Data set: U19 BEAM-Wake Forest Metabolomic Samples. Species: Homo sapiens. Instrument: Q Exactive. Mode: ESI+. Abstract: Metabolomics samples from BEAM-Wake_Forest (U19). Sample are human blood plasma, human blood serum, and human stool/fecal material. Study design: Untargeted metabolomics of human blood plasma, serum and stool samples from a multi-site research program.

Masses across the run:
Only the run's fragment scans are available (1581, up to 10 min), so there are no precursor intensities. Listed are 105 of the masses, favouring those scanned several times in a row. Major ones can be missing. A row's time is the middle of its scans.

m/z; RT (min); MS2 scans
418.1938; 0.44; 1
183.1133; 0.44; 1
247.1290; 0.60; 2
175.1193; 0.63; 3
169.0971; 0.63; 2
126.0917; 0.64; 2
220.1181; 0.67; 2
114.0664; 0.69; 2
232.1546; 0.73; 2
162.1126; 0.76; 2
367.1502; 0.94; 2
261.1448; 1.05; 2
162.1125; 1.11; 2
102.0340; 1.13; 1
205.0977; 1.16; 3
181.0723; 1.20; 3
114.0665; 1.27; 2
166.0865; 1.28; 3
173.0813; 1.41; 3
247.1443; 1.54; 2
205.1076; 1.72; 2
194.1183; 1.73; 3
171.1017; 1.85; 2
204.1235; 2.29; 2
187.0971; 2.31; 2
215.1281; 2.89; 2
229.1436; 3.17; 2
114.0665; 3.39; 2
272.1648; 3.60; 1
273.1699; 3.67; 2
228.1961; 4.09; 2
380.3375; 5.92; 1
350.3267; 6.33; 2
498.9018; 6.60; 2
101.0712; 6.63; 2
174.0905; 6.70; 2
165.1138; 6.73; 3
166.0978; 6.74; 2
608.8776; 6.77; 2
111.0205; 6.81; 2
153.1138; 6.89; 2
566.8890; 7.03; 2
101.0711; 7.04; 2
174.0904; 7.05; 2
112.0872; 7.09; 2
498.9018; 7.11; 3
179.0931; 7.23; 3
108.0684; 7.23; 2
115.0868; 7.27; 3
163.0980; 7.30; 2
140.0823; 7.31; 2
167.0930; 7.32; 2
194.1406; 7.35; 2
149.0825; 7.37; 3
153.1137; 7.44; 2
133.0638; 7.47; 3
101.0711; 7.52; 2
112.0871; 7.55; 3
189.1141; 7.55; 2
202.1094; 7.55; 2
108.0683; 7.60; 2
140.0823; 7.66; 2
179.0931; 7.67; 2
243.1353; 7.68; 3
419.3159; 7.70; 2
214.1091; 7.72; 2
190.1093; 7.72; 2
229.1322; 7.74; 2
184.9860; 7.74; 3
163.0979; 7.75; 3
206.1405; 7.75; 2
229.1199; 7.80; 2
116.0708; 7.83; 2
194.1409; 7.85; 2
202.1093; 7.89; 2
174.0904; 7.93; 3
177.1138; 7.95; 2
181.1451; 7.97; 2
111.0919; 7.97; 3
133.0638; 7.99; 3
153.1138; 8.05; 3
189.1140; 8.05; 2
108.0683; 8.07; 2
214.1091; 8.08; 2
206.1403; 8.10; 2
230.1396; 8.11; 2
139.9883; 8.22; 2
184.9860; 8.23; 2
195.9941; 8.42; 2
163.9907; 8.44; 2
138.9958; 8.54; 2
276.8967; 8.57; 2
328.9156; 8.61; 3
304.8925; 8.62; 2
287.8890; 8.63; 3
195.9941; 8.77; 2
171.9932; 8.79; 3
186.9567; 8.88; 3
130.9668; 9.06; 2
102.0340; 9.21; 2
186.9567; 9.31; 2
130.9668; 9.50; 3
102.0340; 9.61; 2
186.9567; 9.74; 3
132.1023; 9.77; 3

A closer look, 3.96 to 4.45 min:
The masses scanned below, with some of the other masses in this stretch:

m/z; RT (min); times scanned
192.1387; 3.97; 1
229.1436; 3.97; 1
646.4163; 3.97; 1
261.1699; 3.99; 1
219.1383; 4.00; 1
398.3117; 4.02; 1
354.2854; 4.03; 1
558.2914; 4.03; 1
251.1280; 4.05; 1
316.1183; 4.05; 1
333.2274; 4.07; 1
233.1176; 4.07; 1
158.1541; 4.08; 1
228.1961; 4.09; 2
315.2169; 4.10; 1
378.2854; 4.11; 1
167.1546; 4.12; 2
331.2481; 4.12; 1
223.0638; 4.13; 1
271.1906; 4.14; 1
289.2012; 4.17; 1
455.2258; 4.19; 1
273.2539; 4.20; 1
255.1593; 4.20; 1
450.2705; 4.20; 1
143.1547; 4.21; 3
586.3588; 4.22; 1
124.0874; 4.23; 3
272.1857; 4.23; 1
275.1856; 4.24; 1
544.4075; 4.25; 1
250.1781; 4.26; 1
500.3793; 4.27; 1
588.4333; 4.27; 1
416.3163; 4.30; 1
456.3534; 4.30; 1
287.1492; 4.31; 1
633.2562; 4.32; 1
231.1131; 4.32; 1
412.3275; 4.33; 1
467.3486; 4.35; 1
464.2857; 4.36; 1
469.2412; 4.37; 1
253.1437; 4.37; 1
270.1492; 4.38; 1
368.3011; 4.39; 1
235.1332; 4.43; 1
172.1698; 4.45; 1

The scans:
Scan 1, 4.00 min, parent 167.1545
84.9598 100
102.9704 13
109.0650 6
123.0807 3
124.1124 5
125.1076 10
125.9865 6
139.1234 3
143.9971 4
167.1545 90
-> Ion formula probably C10H19N2+. This spectrum alone may not be enough to confirm it.

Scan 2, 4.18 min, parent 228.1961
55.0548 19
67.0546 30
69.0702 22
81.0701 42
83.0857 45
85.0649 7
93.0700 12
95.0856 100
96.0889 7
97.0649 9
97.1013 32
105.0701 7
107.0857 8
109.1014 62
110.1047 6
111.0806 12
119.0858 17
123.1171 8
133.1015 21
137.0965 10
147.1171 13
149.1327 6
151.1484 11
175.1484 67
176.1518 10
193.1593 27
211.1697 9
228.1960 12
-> The ion is C13H26NO2+. Confidence 1.00. Likely class: Fatty Acyls.
Fragment ions: 55.0548: C4H7+ (loss of C9H19NO2); 67.0546: C5H7+ (loss of C8H19NO2); 69.0702: C5H9+ (loss of C8H17NO2); 81.0701: C6H9+ (loss of C7H17NO2); 83.0857: C6H11+ (loss of C7H15NO2); 85.0649: C5H9O+ (loss of C8H17NO); 93.0700: C7H9+; 95.0856: C7H11+ (loss of C6H15NO2); 97.0649: C6H9O+ (loss of C7H17NO); 97.1013: C7H13+ (loss of C6H13NO2); 105.0701: C8H9+; 107.0857: C8H11+; 109.1014: C8H13+ (loss of C5H13NO2); 111.0806: C7H11O+ (loss of C6H15NO); 119.0858: C9H11+; 123.1171: C9H15+ (loss of C4H11NO2); 133.1015: C10H13+; 147.1171: C11H15+; 149.1327: C11H17+; 151.1484: C11H19+ (loss of C2H7NO2); 175.1484: C13H19+ (loss of 2 H2O + NH3); 193.1593: C13H21O+ (loss of H2O + NH3); 211.1697: C13H23O2+ (loss of NH3); 228.1960: C13H26NO2+ (precursor)

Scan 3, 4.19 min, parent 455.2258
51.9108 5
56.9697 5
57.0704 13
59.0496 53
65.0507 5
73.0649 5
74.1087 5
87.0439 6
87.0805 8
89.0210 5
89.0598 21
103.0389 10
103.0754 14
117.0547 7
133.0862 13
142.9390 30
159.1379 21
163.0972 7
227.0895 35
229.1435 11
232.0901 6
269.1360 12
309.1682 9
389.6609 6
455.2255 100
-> Ion C21H36NaO9+, likely [M+Na]+ of C21H36O9; structure open. A better scan would help confirm this. Confidence 0.71.
Fragment ions: 57.0704: C4H9+; 59.0496: C3H7O+; 73.0649: C4H9O+; 87.0439: C4H7O2+; 87.0805: C5H11O+; 89.0598: C4H9O2+; 103.0389: C4H7O3+; 103.0754: C5H11O2+; 117.0547: C5H9O3+; 133.0862: C6H13O3+; 159.1379: C9H19O2+; 163.0972: C7H15O4+; 227.0895: C9H16NaO5+; 229.1435: C12H21O4+; 269.1360: C12H22NaO5+ (loss of C9H14O4); 309.1682: C15H26NaO5+ (loss of C6H10O4); 455.2255: C21H36NaO9+ (precursor)

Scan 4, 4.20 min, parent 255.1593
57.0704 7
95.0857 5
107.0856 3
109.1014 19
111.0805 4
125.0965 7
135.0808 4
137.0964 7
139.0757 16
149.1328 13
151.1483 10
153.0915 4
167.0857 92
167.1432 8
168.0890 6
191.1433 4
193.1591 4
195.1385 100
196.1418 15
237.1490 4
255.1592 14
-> The ion is C14H23O4+. Confidence 0.97.
Fragment ions: 57.0704: C4H9+ (loss of C10H14O4); 95.0857: C7H11+ (loss of C7H12O4); 109.1014: C8H13+ (loss of C6H10O4); 125.0965: C8H13O+ (loss of C6H10O3); 137.0964: C9H13O+ (loss of C5H10O3); 139.0757: C8H11O2+ (loss of C6H12O2); 149.1328: C11H17+ (loss of C3H6O4); 151.1483: C11H19+ (loss of C3H4O4); 153.0915: C9H13O2+ (loss of C5H10O2); 167.0857: C13H11+; 167.1432: C11H19O+ (loss of C3H4O3); 191.1433: C13H19O+ (loss of CH2O2 + H2O); 195.1385: C12H19O2+ (loss of C2H4O2); 237.1490: C14H21O3+ (loss of H2O); 255.1592: C14H23O4+ (precursor)

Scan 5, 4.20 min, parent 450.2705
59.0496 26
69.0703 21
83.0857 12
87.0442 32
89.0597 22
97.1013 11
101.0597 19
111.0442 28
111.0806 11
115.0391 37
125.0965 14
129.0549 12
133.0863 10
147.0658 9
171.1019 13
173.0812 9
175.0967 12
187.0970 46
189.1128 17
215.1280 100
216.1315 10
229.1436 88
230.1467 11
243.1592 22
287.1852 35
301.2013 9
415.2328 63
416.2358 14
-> Elutes with scan 3, and the two masses fit one molecule, C21H36O9, as [M+Na]+ there and [M+NH4]+ here. So this ion is probably C21H40NO9+.
Fragment ions: 59.0496: C3H7O+; 69.0703: C5H9+; 83.0857: C6H11+; 87.0442: C4H7O2+; 89.0597: C4H9O2+; 97.1013: C7H13+; 101.0597: C5H9O2+; 111.0442: C6H7O2+; 111.0806: C7H11O+; 115.0391: C5H7O3+; 125.0965: C8H13O+; 129.0549: C6H9O3+; 133.0863: C6H13O3+; 147.0658: C6H11O4+; 171.1019: C9H15O3+; 173.0812: C8H13O4+; 175.0967: C8H15O4+; 187.0970: C9H15O4+; 189.1128: C9H17O4+; 215.1280: C11H19O4+; 229.1436: C12H21O4+; 243.1592: C13H23O4+; 287.1852: C15H27O5+ (loss of C6H13NO4); 301.2013: C16H29O5+ (loss of C5H11NO4); 415.2328: C21H35O8+ (loss of H2O + NH3)

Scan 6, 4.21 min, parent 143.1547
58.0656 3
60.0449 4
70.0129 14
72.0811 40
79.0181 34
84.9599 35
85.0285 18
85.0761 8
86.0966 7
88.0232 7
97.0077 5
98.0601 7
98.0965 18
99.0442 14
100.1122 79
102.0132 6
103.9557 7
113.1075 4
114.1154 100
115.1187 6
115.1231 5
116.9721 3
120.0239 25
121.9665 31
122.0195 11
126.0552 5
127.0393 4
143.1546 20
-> Ion C8H19N2+, likely [M+H]+ of C8H18N2; structure open. Confidence 0.84.
Fragment ions: 72.0811: C4H10N+ (loss of C4H9N); 85.0761: C4H9N2+ (loss of C4H10); 86.0966: C5H12N+ (loss of C3H7N); 98.0965: C6H12N+ (loss of C2H7N); 100.1122: C6H14N+ (loss of C2H5N); 115.1231: C6H15N2+ (loss of C2H4); 143.1546: C8H19N2+ (precursor)

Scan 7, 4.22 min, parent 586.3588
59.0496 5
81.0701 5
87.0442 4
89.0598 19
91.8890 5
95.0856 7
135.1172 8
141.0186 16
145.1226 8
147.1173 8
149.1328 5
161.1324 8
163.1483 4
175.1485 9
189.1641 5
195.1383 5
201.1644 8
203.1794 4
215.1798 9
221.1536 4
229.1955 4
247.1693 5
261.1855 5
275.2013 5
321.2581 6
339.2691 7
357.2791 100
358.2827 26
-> Ion C30H52NO10+, likely [M+NH4]+ of C30H48O10; structure open. Confidence 0.97.
Fragment ions: 59.0496: C3H7O+; 81.0701: C6H9+; 87.0442: C4H7O2+; 89.0598: C4H9O2+; 95.0856: C7H11+; 135.1172: C10H15+; 141.0186: C6H5O4+; 145.1226: C8H17O2+; 147.1173: C11H15+; 149.1328: C11H17+; 161.1324: C12H17+; 163.1483: C12H19+; 175.1485: C13H19+; 189.1641: C14H21+; 195.1383: C12H19O2+; 201.1644: C15H21+; 203.1794: C15H23+; 215.1798: C16H23+; 221.1536: C14H21O2+; 229.1955: C17H25+; 247.1693: C16H23O2+; 261.1855: C17H25O2+; 275.2013: C18H27O2+; 321.2581: C24H33+; 357.2791: C24H37O2+
Ranked candidates for C30H48O10 [M+NH4]+: 0.14 CC(CCC(=O)O)C1CCC2C3C(O)CC4CC(OC5OC(C(=O)O)C(O)C(O)C5O)CCC4(C)C3CCC12C; 0.11 chenodeoxycholoyl-24-O-(beta-glucuronate), CC(CCC(=O)OC1OC(C(=O)O)C(O)C(O)C1O)C1CCC2C3C(O)CC4CC(O)CCC4(C)C3CCC12C; 0.06 hyodeoxycholate 6-O-(beta-glucuronate), CC(CCC(=O)O)C1CCC2C3CC(OC4OC(C(=O)O)C(O)C(O)C4O)C4CC(O)CCC4(C)C3CCC12C; 0.05 deoxycholic acid 3-glucuronide, CC(CCC(=O)O)C1CCC2C3CCC4CC(OC5OC(C(=O)O)C(O)C(O)C5O)CCC4(C)C3CC(O)C12C; 0.64 other

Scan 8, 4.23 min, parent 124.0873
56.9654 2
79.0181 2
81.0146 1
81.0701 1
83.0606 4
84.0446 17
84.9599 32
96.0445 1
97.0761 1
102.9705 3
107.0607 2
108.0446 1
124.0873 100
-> Ion formula probably C6H10N3+. This spectrum alone may not be enough to confirm it.

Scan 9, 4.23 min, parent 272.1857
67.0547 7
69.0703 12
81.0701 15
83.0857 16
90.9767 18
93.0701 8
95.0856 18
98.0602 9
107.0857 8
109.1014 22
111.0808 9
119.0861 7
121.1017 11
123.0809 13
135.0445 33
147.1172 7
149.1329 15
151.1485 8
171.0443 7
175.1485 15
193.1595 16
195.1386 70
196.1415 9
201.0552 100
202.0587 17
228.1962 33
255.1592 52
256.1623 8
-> Ion formula probably C14H26NO4+. Confidence 0.80.
Fragment ions: 67.0547: C5H7+; 69.0703: C5H9+; 81.0701: C6H9+ (loss of C8H17NO4); 83.0857: C6H11+ (loss of C8H15NO4); 93.0701: C7H9+ (loss of C7H17NO4); 95.0856: C7H11+ (loss of C7H15NO4); 107.0857: C8H11+ (loss of C6H15NO4); 109.1014: C8H13+ (loss of C6H13NO4); 111.0808: C7H11O+ (loss of C7H15NO3); 119.0861: C9H11+; 121.1017: C9H13+ (loss of C5H13NO4); 123.0809: C8H11O+ (loss of C6H15NO3); 135.0445: C8H7O2+; 147.1172: C11H15+; 149.1329: C11H17+ (loss of C3H9NO4); 151.1485: C11H19+ (loss of C3H7NO4); 175.1485: C13H19+; 193.1595: C13H21O+ (loss of CH5NO3); 195.1386: C12H19O2+ (loss of C2H7NO2); 228.1962: C13H26NO2+ (loss of CO2); 255.1592: C14H23O4+ (loss of NH3)

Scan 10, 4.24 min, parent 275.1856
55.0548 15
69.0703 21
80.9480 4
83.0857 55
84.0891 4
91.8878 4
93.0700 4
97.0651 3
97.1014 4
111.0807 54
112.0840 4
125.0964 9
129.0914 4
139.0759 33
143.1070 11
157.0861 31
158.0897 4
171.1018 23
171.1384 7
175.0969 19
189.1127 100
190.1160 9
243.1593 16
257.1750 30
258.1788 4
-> Ion C14H27O5+, likely [M+H]+ of C14H26O5; structure open. Confidence 1.00.
Fragment ions: 55.0548: C4H7+; 69.0703: C5H9+; 83.0857: C6H11+ (loss of C8H16O5); 111.0807: C7H11O+ (loss of C7H16O4); 125.0964: C8H13O+ (loss of C6H14O4); 129.0914: C7H13O2+ (loss of C7H14O3); 139.0759: C8H11O2+; 143.1070: C8H15O2+ (loss of C6H12O3); 157.0861: C8H13O3+ (loss of C6H14O2); 171.1018: C9H15O3+ (loss of C5H12O2); 171.1384: C10H19O2+ (loss of C4H8O3); 175.0969: C8H15O4+ (loss of C6H12O); 189.1127: C9H17O4+ (loss of C5H10O); 243.1593: C13H23O4+ (loss of CH4O); 257.1750: C14H25O4+ (loss of H2O)
Ranked candidates for C14H26O5 [M+H]+: 0.08 neopentyl glycol azelate, CC(C)(CO)COC(=O)CCCCCCCC(=O)O; 0.05 COC(=O)CCCCCCC(=O)OCC(C)(C)CO (in silico); 0.87 other

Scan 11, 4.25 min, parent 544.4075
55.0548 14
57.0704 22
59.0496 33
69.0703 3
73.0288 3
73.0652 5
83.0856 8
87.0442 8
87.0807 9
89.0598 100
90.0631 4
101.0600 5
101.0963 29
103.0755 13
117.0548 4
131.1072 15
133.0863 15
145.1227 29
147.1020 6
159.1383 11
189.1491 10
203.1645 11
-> Ion formula probably C26H58NO10+. This spectrum alone may not be enough to confirm it. Confidence 0.55.
Fragment ions: 55.0548: C4H7+; 57.0704: C4H9+; 59.0496: C3H7O+; 73.0652: C4H9O+; 83.0856: C6H11+; 87.0442: C4H7O2+; 87.0807: C5H11O+; 89.0598: C4H9O2+; 101.0600: C5H9O2+; 101.0963: C6H13O+; 103.0755: C5H11O2+; 117.0548: C5H9O3+; 131.1072: C7H15O2+; 133.0863: C6H13O3+; 145.1227: C8H17O2+; 147.1020: C7H15O3+; 159.1383: C9H19O2+; 189.1491: C10H21O3+; 203.1645: C11H23O3+

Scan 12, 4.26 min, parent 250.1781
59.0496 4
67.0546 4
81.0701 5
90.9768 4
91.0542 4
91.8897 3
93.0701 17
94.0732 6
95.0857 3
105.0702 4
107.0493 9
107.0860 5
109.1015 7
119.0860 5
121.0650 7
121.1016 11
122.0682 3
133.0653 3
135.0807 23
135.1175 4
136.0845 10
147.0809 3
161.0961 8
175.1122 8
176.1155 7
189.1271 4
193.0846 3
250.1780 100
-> [M+Na]+ of C13H25NO2; a weak lead is 13-aminotridec-8-enoic acid, NCCCCC=CCCCCCCC(=O)O or something close to it. Confidence 0.57. Likely class: Fatty Acyls. This ion alone may not settle the call.
Fragment ions: 59.0496: C3H7O+ (loss of C10H18NNaO); 67.0546: C5H7+ (loss of C8H18NNaO2); 81.0701: C6H9+ (loss of C7H16NNaO2); 91.0542: C7H7+; 93.0701: C7H9+; 95.0857: C7H11+ (loss of C6H14NNaO2); 105.0702: C8H9+; 107.0493: C7H7O+; 107.0860: C8H11+; 109.1015: C8H13+ (loss of C5H12NNaO2); 119.0860: C9H11+; 121.0650: C8H9O+; 121.1016: C9H13+; 135.0807: C9H11O+; 135.1175: C10H15+; 250.1780: C13H25NNaO2+ (precursor)

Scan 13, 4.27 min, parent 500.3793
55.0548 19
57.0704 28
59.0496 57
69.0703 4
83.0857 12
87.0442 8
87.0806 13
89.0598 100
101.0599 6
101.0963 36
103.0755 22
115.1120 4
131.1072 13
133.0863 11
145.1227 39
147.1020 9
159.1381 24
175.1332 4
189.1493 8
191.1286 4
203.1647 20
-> [M+NH4]+ of C24H50O9; a weak lead is CCCCOCCOCCOCCOCCOCCOCCOCCOCCOCCCC or something close to it. Confidence 0.51.
Fragment ions: 55.0548: C4H7+; 57.0704: C4H9+; 59.0496: C3H7O+; 83.0857: C6H11+; 87.0442: C4H7O2+; 87.0806: C5H11O+; 89.0598: C4H9O2+; 101.0599: C5H9O2+; 101.0963: C6H13O+; 103.0755: C5H11O2+; 131.1072: C7H15O2+; 133.0863: C6H13O3+; 145.1227: C8H17O2+; 147.1020: C7H15O3+; 159.1381: C9H19O2+; 175.1332: C9H19O3+; 189.1493: C10H21O3+; 203.1647: C11H23O3+
Ranked candidates for C24H50O9 [M+NH4]+: 0.28 CCCCOCCOCCOCCOCCOCCOCCOCCOCCOCCCC; 0.03 CCCCOCCOCCOCC(C)OCC(C)OCC(C)OCC(C)OCCOCCO (in silico); 0.69 other

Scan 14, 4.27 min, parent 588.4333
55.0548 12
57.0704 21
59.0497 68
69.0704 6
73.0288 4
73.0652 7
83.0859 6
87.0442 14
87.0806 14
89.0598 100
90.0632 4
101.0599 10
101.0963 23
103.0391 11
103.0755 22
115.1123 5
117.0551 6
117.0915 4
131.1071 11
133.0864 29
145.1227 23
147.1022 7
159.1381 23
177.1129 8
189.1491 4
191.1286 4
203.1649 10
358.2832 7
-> Ion C28H62NO11+, likely [M+NH4]+ of C28H58O11; structure open. Confidence 0.81.
Fragment ions: 55.0548: C4H7+; 57.0704: C4H9+; 59.0497: C3H7O+; 69.0704: C5H9+; 73.0652: C4H9O+; 83.0859: C6H11+; 87.0442: C4H7O2+; 87.0806: C5H11O+; 89.0598: C4H9O2+; 101.0599: C5H9O2+; 101.0963: C6H13O+; 103.0391: C4H7O3+; 103.0755: C5H11O2+; 115.1123: C7H15O+; 117.0551: C5H9O3+; 131.1071: C7H15O2+; 133.0864: C6H13O3+; 145.1227: C8H17O2+; 147.1022: C7H15O3+; 159.1381: C9H19O2+; 177.1129: C8H17O4+; 191.1286: C9H19O4+; 203.1649: C11H23O3+
Ranked candidates for C28H58O11 [M+NH4]+: 0.22 CCCCOCCOCCOCCOCCOCCOCCOCCOCCOCCOCCOCCCC; 0.78 other

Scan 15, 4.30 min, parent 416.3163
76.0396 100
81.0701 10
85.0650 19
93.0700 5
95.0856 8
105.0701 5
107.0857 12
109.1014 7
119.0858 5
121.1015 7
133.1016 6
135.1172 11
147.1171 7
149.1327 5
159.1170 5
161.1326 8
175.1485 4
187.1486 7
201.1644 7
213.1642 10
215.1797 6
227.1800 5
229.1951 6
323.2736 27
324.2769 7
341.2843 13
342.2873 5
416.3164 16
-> The ion is C26H42NO3+. Confidence 1.00.
Fragment ions: 76.0396: C2H6NO2+; 81.0701: C6H9+; 85.0650: C5H9O+; 93.0700: C7H9+; 95.0856: C7H11+; 105.0701: C8H9+; 107.0857: C8H11+; 109.1014: C8H13+; 119.0858: C9H11+; 121.1015: C9H13+; 133.1016: C10H13+; 135.1172: C10H15+; 147.1171: C11H15+; 149.1327: C11H17+; 159.1170: C12H15+; 161.1326: C12H17+; 175.1485: C13H19+; 187.1486: C14H19+; 201.1644: C15H21+; 213.1642: C16H21+; 215.1797: C16H23+; 227.1800: C17H23+ (loss of C9H19NO3); 229.1951: C17H25+ (loss of C9H17NO3); 323.2736: C24H35+ (loss of C2H7NO3); 341.2843: C24H37O+ (loss of C2H5NO2); 416.3164: C26H42NO3+ (precursor)

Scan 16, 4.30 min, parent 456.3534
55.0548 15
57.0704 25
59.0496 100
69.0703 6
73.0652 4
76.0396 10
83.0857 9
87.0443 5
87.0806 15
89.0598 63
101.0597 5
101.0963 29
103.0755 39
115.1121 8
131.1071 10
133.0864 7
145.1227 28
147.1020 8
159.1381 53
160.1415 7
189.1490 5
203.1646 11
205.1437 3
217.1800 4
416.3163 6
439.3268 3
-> Ion C22H50NO8+, likely [M+NH4]+ of C22H46O8; structure open. Confidence 0.97.
Fragment ions: 55.0548: C4H7+; 57.0704: C4H9+; 59.0496: C3H7O+; 69.0703: C5H9+; 83.0857: C6H11+; 87.0443: C4H7O2+; 87.0806: C5H11O+; 89.0598: C4H9O2+; 101.0597: C5H9O2+; 101.0963: C6H13O+; 103.0755: C5H11O2+; 115.1121: C7H15O+; 131.1071: C7H15O2+; 133.0864: C6H13O3+; 145.1227: C8H17O2+; 147.1020: C7H15O3+; 159.1381: C9H19O2+; 189.1490: C10H21O3+; 203.1646: C11H23O3+

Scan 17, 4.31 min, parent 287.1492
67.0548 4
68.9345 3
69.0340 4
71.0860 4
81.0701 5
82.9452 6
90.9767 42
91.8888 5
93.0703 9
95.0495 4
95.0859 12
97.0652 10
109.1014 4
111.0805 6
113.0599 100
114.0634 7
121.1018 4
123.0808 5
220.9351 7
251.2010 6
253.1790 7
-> [M+H]+ of C14H22O6; best candidate, uncertain: C=C(C)C(=O)OCCOCCOCCOC(=O)C(=C)C. Confidence 0.69.
Fragment ions: 67.0548: C5H7+; 69.0340: C4H5O+; 81.0701: C6H9+; 93.0703: C7H9+ (loss of C7H14O6); 95.0859: C7H11+ (loss of C7H12O6); 97.0652: C6H9O+ (loss of C8H14O5); 109.1014: C8H13+ (loss of C6H10O6); 111.0805: C7H11O+ (loss of C7H12O5); 113.0599: C6H9O2+ (loss of C8H14O4); 123.0808: C8H11O+ (loss of C6H12O5)
Ranked candidates for C14H22O6 [M+H]+: 0.69 C=C(C)C(=O)OCCOCCOCCOC(=O)C(=C)C; 0.31 other

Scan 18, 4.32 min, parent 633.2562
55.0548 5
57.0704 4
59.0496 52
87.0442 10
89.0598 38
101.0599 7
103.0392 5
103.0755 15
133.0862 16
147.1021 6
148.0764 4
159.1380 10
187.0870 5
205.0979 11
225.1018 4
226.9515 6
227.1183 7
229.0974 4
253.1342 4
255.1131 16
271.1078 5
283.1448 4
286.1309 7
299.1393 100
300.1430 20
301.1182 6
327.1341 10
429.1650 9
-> Ion formula probably C33H37N4O9+. This spectrum alone may not be enough to confirm it. Confidence 0.76.
Fragment ions: 55.0548: C4H7+; 59.0496: C3H7O+; 87.0442: C4H7O2+; 101.0599: C5H9O2+; 103.0392: C4H7O3+; 103.0755: C5H11O2+; 147.1021: C7H15O3+; 148.0764: C9H10NO+; 159.1380: C9H19O2+; 187.0870: C11H11N2O+; 205.0979: C11H13N2O2+; 225.1018: C14H13N2O+; 227.1183: C14H15N2O+; 229.0974: C13H13N2O2+; 255.1131: C15H15N2O2+; 271.1078: C15H15N2O3+; 299.1393: C17H19N2O3+; 301.1182: C16H17N2O4+; 327.1341: C18H19N2O4+

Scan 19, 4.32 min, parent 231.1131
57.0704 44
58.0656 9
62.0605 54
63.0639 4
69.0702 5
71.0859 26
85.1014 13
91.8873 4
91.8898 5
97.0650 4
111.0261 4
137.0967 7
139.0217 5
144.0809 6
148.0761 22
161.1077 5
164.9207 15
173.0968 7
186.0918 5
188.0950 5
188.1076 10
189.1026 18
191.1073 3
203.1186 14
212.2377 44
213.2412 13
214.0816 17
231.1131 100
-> Ion C13H15N2O2+, likely [M+H]+ of C13H14N2O2; structure open. Confidence 0.74.
Fragment ions: 57.0704: C4H9+ (loss of C9H6N2O2); 58.0656: C3H8N+ (loss of C10H7NO2); 62.0605: C2H8NO+ (loss of C11H7NO); 69.0702: C5H9+ (loss of C8H6N2O2); 71.0859: C5H11+ (loss of C8H4N2O2); 97.0650: C6H9O+ (loss of C7H6N2O); 137.0967: C9H13O+ (loss of C4H2N2O); 144.0809: C10H10N+ (loss of C3H5NO2); 148.0761: C9H10NO+ (loss of C4H5NO); 161.1077: C10H13N2+ (loss of C3H2O2); 173.0968: C12H13O+ (loss of CH2N2O); 186.0918: C12H12NO+ (loss of CH3NO); 188.1076: C12H14NO+ (loss of HNCO); 189.1026: C11H13N2O+ (loss of C2H2O); 203.1186: C12H15N2O+ (loss of CO); 231.1131: C13H15N2O2+ (precursor)

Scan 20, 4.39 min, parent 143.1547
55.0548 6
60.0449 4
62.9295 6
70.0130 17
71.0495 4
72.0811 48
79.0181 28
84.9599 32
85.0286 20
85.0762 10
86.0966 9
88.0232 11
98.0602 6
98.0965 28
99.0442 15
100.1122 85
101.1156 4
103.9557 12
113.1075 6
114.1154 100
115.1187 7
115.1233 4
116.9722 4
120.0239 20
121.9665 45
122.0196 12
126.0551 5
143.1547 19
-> Ion C8H19N2+, likely [M+H]+ of C8H18N2; structure open. Confidence 0.83.
Fragment ions: 55.0548: C4H7+ (loss of C4H12N2); 72.0811: C4H10N+ (loss of C4H9N); 85.0762: C4H9N2+ (loss of C4H10); 86.0966: C5H12N+ (loss of C3H7N); 98.0965: C6H12N+ (loss of C2H7N); 100.1122: C6H14N+ (loss of C2H5N); 113.1075: C6H13N2+ (loss of C2H6); 143.1547: C8H19N2+ (precursor)

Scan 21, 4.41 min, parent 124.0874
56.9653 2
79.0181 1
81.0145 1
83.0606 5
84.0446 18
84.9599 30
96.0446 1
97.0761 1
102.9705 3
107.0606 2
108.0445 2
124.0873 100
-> Ion formula probably C6H10N3+. This spectrum alone may not be enough to confirm it.

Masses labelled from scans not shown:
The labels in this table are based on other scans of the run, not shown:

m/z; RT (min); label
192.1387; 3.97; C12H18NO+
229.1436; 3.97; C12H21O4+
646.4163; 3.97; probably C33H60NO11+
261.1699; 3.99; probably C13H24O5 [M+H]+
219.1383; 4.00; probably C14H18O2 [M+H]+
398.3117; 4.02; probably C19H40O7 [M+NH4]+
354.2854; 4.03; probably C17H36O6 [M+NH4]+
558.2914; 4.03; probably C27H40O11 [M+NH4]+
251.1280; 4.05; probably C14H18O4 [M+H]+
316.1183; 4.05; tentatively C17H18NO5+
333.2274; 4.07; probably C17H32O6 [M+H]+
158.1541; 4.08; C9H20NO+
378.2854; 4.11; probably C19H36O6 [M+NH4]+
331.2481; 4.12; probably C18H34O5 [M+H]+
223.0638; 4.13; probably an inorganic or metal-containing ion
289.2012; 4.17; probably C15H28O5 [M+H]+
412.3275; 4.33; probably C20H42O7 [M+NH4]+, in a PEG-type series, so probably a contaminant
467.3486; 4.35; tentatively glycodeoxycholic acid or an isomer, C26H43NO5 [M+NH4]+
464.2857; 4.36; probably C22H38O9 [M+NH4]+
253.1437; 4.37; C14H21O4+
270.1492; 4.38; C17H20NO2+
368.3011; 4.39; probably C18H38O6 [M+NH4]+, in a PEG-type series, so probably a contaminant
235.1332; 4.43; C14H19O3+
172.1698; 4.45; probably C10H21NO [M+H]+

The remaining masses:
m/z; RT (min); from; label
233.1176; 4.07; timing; probably [M+H-H2O]+ of the molecule that gives 251.1280 (C14H18O4)
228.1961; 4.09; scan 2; C13H26NO2+
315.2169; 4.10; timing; probably [M+H-H2O]+ of the molecule that gives 333.2274 (C17H32O6)
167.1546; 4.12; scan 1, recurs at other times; tentatively C10H19N2+ (perhaps background, or a peak's tail)
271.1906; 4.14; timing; probably [M+H-H2O]+ of the molecule that gives 289.2012 (C15H28O5)
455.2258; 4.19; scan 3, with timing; probably [M+Na]+ of the molecule that gives 450.2705 (C21H36O9)
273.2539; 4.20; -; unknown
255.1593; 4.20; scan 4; C14H23O4+
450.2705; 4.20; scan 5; probably C21H36O9 [M+NH4]+
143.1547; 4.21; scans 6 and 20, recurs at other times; probably C8H18N2 [M+H]+ (perhaps background, or a peak's tail)
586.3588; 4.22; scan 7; probably C30H48O10 [M+NH4]+
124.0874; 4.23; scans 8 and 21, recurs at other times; tentatively C6H10N3+ (perhaps background, or a peak's tail)
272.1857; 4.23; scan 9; tentatively C14H26NO4+
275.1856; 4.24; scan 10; probably C14H26O5 [M+H]+
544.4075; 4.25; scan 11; tentatively C26H58NO10+, in a PEG-type series, so probably a contaminant
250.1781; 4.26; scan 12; tentatively 13-aminotridec-8-enoic acid or an isomer, C13H25NO2 [M+Na]+
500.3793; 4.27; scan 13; tentatively CCCCOCCOCCOCCOCCOCCOCCOCCOCCOCCCC or an isomer, C24H50O9 [M+NH4]+, usually a lab contaminant
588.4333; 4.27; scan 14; probably C28H58O11 [M+NH4]+, in a PEG-type series, so probably a contaminant
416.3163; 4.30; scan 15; C26H42NO3+
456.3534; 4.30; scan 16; probably C22H46O8 [M+NH4]+, in a PEG-type series, so probably a contaminant
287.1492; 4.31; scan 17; tentatively C=C(C)C(=O)OCCOCCOCCOC(=O)C(=C)C, C14H22O6 [M+H]+, usually a lab contaminant
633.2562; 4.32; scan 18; tentatively C33H37N4O9+
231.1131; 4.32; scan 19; probably C13H14N2O2 [M+H]+
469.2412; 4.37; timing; probably [M+Na]+ of the molecule that gives 464.2857 (C22H38O9)

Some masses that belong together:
- At 4.05 min, 2 masses probably come from one molecule, C14H18O4: 251.1280 [M+H]+ and 233.1176 [M+H-H2O]+.
- At 4.07 min, 2 masses probably come from one molecule, C17H32O6: 333.2274 [M+H]+ and 315.2169 [M+H-H2O]+.
- At 4.17 min, 2 masses probably come from one molecule, C15H28O5: 289.2012 [M+H]+ and 271.1906 [M+H-H2O]+.
- At 4.20 min, 2 masses probably come from one molecule, C21H36O9: 450.2705 [M+NH4]+ and 455.2258 [M+Na]+.
- At 4.36 min, 2 masses probably come from one molecule, C22H38O9: 464.2857 [M+NH4]+ and 469.2412 [M+Na]+.